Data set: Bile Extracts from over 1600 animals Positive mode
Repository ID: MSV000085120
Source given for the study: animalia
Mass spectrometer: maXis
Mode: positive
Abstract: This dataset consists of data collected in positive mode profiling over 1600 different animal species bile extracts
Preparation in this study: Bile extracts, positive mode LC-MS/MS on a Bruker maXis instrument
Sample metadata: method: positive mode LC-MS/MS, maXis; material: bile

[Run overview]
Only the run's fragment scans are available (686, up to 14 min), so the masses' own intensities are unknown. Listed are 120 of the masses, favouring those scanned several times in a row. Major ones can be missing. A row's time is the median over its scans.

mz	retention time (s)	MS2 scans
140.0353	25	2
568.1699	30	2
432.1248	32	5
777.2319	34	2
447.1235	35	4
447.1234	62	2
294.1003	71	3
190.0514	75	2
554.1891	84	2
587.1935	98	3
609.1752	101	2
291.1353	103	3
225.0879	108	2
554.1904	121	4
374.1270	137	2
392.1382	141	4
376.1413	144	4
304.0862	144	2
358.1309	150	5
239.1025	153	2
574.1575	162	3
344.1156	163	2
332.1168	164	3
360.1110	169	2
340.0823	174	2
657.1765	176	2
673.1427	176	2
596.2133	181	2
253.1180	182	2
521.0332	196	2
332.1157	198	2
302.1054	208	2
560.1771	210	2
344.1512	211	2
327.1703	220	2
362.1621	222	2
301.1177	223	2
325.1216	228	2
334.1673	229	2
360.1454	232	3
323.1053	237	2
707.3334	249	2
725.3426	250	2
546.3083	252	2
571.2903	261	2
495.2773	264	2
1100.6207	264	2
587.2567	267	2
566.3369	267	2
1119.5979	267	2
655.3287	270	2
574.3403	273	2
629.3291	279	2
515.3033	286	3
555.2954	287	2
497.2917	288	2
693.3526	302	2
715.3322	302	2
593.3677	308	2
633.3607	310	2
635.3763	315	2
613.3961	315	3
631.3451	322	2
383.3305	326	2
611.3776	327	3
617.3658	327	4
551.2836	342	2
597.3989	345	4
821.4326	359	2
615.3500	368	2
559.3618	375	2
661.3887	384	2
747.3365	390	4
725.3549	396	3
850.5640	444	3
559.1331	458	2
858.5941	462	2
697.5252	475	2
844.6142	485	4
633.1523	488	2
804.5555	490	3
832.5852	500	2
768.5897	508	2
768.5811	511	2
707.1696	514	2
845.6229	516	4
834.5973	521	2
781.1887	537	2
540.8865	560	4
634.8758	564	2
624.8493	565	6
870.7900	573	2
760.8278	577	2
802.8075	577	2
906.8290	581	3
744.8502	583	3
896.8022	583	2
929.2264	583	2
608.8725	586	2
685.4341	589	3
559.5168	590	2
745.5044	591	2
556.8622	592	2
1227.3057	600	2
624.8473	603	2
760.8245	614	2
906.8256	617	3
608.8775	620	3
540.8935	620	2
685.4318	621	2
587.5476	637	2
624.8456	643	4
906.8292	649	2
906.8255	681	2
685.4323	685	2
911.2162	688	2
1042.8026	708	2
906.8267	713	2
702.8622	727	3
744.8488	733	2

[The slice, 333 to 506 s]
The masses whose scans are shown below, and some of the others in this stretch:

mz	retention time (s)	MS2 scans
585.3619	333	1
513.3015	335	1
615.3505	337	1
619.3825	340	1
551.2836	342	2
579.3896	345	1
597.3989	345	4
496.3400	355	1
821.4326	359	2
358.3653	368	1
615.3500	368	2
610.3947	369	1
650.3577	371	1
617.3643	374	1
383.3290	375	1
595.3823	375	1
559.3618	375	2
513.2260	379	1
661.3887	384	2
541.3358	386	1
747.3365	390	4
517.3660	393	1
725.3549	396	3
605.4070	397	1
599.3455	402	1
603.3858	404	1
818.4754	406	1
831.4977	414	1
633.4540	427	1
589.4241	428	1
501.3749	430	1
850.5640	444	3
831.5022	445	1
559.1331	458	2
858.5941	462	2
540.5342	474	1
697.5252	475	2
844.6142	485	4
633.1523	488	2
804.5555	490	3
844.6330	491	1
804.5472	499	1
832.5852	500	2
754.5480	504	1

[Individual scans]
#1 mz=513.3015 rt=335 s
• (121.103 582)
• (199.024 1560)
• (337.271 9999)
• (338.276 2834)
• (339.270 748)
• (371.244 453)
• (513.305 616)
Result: C25H46NaO9+; most likely C25H46O9 as [M+Na]+. No structure assigned. Estimated probability 0.93.

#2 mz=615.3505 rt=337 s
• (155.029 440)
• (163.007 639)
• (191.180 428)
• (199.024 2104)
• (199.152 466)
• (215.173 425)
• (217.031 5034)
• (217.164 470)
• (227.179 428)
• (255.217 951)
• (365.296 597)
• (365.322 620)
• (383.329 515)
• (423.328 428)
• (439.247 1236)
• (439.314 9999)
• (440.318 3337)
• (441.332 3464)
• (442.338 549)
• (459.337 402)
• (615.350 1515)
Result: Best ion formula, uncertain: C33H52NaO9+. Another ion of the same compound would help confirm this. Estimated probability 0.75.

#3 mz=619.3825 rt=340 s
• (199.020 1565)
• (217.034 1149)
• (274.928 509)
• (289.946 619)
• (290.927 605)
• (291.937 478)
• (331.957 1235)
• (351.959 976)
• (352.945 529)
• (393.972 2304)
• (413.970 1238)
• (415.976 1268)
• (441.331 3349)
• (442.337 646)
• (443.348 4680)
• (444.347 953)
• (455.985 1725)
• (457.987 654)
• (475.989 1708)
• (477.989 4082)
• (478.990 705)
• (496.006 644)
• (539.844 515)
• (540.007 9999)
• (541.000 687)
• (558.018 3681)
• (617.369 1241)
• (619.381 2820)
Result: Mass differences fit C6H8O6 to 443.348. Best ion formula, uncertain: C33H56NaO9+. Some main peaks are unassigned, so the spectrum may be mixed.

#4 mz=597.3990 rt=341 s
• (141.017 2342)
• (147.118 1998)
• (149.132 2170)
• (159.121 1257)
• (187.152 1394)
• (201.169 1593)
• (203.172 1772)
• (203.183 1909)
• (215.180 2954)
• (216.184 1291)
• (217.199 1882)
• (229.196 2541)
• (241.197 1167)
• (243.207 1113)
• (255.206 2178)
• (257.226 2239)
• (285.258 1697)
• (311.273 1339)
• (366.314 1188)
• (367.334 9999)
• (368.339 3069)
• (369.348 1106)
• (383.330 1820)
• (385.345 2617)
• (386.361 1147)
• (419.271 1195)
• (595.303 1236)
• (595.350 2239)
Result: C33H57O9+; most likely C33H56O9 as [M+H]+. No structure assigned. Estimated probability 0.90. Class: Steroids and steroid derivatives.

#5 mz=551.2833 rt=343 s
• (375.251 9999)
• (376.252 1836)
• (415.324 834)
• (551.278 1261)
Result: Mass differences fit C6H8O6 to 375.251. Best ion formula, uncertain: C29H43O10+. Estimated probability 0.59.

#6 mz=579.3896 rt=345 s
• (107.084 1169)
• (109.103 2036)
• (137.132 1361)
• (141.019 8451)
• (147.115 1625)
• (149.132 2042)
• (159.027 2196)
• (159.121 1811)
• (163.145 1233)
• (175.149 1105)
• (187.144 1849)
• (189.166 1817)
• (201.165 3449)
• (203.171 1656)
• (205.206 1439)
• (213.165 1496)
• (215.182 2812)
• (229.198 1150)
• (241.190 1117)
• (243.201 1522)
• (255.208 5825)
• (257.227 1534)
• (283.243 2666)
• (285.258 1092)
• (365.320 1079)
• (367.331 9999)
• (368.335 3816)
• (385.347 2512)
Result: Elutes with scan 4, and the two masses fit one molecule, C33H56O9, as [M+H]+ there and [M+H-H2O]+ here. So this ion is probably C33H55O8+.

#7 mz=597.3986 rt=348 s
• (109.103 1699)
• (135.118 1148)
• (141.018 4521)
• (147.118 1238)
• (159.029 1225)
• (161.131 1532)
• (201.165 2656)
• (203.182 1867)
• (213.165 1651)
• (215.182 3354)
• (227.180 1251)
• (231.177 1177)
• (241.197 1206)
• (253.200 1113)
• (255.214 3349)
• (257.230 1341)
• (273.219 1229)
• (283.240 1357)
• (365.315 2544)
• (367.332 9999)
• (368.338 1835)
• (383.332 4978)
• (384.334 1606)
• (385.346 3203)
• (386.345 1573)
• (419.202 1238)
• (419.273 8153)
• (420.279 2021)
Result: The ion is C33H57O9+. A better scan would help confirm this.

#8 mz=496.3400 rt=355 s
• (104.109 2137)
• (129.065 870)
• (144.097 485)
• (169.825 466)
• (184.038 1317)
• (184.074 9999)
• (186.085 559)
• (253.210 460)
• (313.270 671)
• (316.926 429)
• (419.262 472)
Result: The ion is C24H51NO7P+. A better scan would help confirm this. Estimated probability 0.98.

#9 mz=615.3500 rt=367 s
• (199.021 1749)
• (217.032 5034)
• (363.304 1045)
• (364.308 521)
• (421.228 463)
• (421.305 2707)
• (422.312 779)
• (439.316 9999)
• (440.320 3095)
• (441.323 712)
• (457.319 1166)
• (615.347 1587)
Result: C33H52NaO9+; most likely C33H52O9 as [M+Na]+. No structure assigned. Estimated probability 0.91.

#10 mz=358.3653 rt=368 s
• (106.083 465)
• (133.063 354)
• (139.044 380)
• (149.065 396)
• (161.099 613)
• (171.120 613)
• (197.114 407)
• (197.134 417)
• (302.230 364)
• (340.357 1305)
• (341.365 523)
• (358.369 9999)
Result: Mass differences fit H2O to 340.357. Best ion formula, uncertain: C22H48NO2+.

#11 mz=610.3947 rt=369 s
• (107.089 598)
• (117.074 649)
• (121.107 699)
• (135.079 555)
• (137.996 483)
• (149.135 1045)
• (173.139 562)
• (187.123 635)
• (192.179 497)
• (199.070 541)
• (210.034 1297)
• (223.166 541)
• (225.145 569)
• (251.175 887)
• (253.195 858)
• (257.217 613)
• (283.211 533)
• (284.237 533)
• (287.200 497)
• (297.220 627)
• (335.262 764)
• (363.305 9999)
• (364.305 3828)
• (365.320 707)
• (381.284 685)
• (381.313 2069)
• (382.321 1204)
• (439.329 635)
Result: Appears at about the same time as scan 9, and together they fit one molecule, C33H52O9, as [M+Na]+ there and [M+NH4]+ here. The ion is then C33H56NO9+.

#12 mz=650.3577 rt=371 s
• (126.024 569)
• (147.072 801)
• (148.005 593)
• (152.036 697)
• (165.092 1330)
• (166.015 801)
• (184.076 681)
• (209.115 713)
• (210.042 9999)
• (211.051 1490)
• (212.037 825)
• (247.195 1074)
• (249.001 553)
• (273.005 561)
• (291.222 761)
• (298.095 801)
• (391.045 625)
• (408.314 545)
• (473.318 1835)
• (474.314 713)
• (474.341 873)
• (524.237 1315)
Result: Best ion formula, uncertain: C33H57KNO9+. Another ion of the same compound would help confirm this. Estimated probability 0.58.

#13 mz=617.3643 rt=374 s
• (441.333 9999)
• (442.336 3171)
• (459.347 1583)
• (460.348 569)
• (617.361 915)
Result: Mass differences fit C6H8O6 to 441.333. C33H54NaO9+; most likely C33H54O9 as [M+Na]+. No structure assigned. Estimated probability 0.81. Class: Steroids and steroid derivatives. A better scan would help confirm this.

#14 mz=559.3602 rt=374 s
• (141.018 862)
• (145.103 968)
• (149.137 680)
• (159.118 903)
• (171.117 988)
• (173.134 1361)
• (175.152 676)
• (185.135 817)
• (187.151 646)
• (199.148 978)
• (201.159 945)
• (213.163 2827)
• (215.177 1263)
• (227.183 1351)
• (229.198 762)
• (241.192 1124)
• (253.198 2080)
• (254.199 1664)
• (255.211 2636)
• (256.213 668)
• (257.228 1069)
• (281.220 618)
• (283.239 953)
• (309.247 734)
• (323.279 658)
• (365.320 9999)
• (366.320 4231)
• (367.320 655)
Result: Best ion formula, uncertain: C33H51O7+. Estimated probability 0.87. Class: Steroids and steroid derivatives.

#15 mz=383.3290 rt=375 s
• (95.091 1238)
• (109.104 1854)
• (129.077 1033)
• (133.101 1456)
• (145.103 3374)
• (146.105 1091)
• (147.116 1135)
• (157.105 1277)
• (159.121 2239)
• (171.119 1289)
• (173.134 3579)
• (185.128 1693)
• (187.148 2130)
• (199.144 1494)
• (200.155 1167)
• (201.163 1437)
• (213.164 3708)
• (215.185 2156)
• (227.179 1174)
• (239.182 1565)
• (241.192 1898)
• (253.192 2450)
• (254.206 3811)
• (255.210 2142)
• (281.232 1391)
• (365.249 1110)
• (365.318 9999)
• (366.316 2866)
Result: Mass differences fit H2O to 365.318. The ion is C27H43O+.

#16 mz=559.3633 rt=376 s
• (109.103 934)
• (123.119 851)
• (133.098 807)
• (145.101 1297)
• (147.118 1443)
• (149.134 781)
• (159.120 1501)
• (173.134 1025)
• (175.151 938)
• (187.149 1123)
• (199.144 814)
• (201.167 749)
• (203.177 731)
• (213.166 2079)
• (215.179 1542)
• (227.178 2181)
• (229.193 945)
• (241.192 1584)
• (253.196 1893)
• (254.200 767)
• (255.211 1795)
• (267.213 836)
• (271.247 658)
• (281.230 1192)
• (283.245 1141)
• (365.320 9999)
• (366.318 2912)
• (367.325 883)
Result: Best ion formula, uncertain: C33H51O7+. Estimated probability 0.87. Class: Steroids and steroid derivatives.

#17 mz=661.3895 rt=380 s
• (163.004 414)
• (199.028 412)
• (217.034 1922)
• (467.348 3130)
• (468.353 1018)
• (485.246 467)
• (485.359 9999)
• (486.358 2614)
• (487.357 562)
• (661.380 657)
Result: Mass differences fit C6H8O6 to 485.359. Tentative formulas, best first: C30H62O13P+ 0.38.

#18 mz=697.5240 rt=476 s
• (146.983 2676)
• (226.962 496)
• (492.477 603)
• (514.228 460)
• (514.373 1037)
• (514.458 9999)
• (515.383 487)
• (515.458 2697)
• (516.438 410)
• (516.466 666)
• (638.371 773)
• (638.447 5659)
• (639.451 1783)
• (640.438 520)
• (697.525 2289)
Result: C37H75N2NaO6P+; most likely C37H75N2O6P as [M+Na]+. No structure assigned. Estimated probability 0.95.

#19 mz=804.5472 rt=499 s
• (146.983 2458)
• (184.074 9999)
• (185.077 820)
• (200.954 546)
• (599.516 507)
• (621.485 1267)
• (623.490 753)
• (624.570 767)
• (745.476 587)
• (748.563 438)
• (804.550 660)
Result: [M+H]+ of PC 38:7, C46H78NO8P. Estimated probability 0.90.

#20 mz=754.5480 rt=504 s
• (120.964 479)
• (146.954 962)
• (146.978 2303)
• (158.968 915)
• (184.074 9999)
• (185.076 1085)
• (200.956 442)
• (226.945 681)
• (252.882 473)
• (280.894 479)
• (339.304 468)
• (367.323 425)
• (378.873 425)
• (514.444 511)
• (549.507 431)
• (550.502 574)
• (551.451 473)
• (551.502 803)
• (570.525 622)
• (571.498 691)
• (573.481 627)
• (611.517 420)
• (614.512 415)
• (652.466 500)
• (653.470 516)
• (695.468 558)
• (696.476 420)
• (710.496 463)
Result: Tentatively the lipid SM 36:6;O3 (C41H73N2O7P, [M+NH4]+). Estimated probability 0.58.

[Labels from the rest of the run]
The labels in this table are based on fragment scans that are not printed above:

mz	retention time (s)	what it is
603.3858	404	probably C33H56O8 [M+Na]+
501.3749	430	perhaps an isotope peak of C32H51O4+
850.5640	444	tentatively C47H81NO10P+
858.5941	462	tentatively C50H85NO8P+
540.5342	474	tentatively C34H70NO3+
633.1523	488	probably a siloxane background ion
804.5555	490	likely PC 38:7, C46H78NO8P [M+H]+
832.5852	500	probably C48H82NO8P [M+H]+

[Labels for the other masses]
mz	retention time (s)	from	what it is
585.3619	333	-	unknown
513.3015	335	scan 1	probably C25H46O9 [M+Na]+
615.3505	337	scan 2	tentatively C33H52NaO9+
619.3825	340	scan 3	tentatively C33H56NaO9+ (the spectrum may be mixed)
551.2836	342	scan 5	tentatively C29H43O10+
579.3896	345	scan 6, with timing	probably [M+H-H2O]+ of the molecule that gives 597.3989 (C33H56O9)
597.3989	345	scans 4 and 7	probably C33H56O9 [M+H]+
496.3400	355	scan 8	probably C24H51NO7P+
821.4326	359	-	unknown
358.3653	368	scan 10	tentatively C22H48NO2+
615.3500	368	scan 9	probably C33H52O9 [M+Na]+
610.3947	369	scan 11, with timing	probably [M+NH4]+ of the molecule that gives 615.3500 (C33H52O9)
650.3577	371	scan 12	tentatively C33H57KNO9+
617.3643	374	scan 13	probably C33H54O9 [M+Na]+
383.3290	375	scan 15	probably C27H43O+
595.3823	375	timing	probably [M+H]+ of the molecule that gives 617.3643 (C33H54O9)
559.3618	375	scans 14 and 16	tentatively C33H51O7+
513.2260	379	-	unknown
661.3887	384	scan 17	unknown
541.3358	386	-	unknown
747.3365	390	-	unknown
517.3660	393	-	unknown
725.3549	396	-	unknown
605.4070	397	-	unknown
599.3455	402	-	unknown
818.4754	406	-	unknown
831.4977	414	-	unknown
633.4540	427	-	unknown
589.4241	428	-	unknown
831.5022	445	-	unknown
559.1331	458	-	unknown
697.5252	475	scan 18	probably C37H75N2O6P [M+Na]+
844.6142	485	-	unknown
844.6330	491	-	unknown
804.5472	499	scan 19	PC 38:7, C46H78NO8P [M+H]+
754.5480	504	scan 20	tentatively SM 36:6;O3, C41H73N2O7P [M+NH4]+

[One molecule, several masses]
- At 345 s, 2 masses probably come from one molecule, C33H56O9: 597.3989 [M+H]+ and 579.3896 [M+H-H2O]+.
- At 368 s, 2 masses probably come from one molecule, C33H52O9: 615.3500 [M+Na]+ and 610.3947 [M+NH4]+.
- At 374 s, 2 masses probably come from one molecule, C33H54O9: 617.3643 [M+Na]+ and 595.3823 [M+H]+.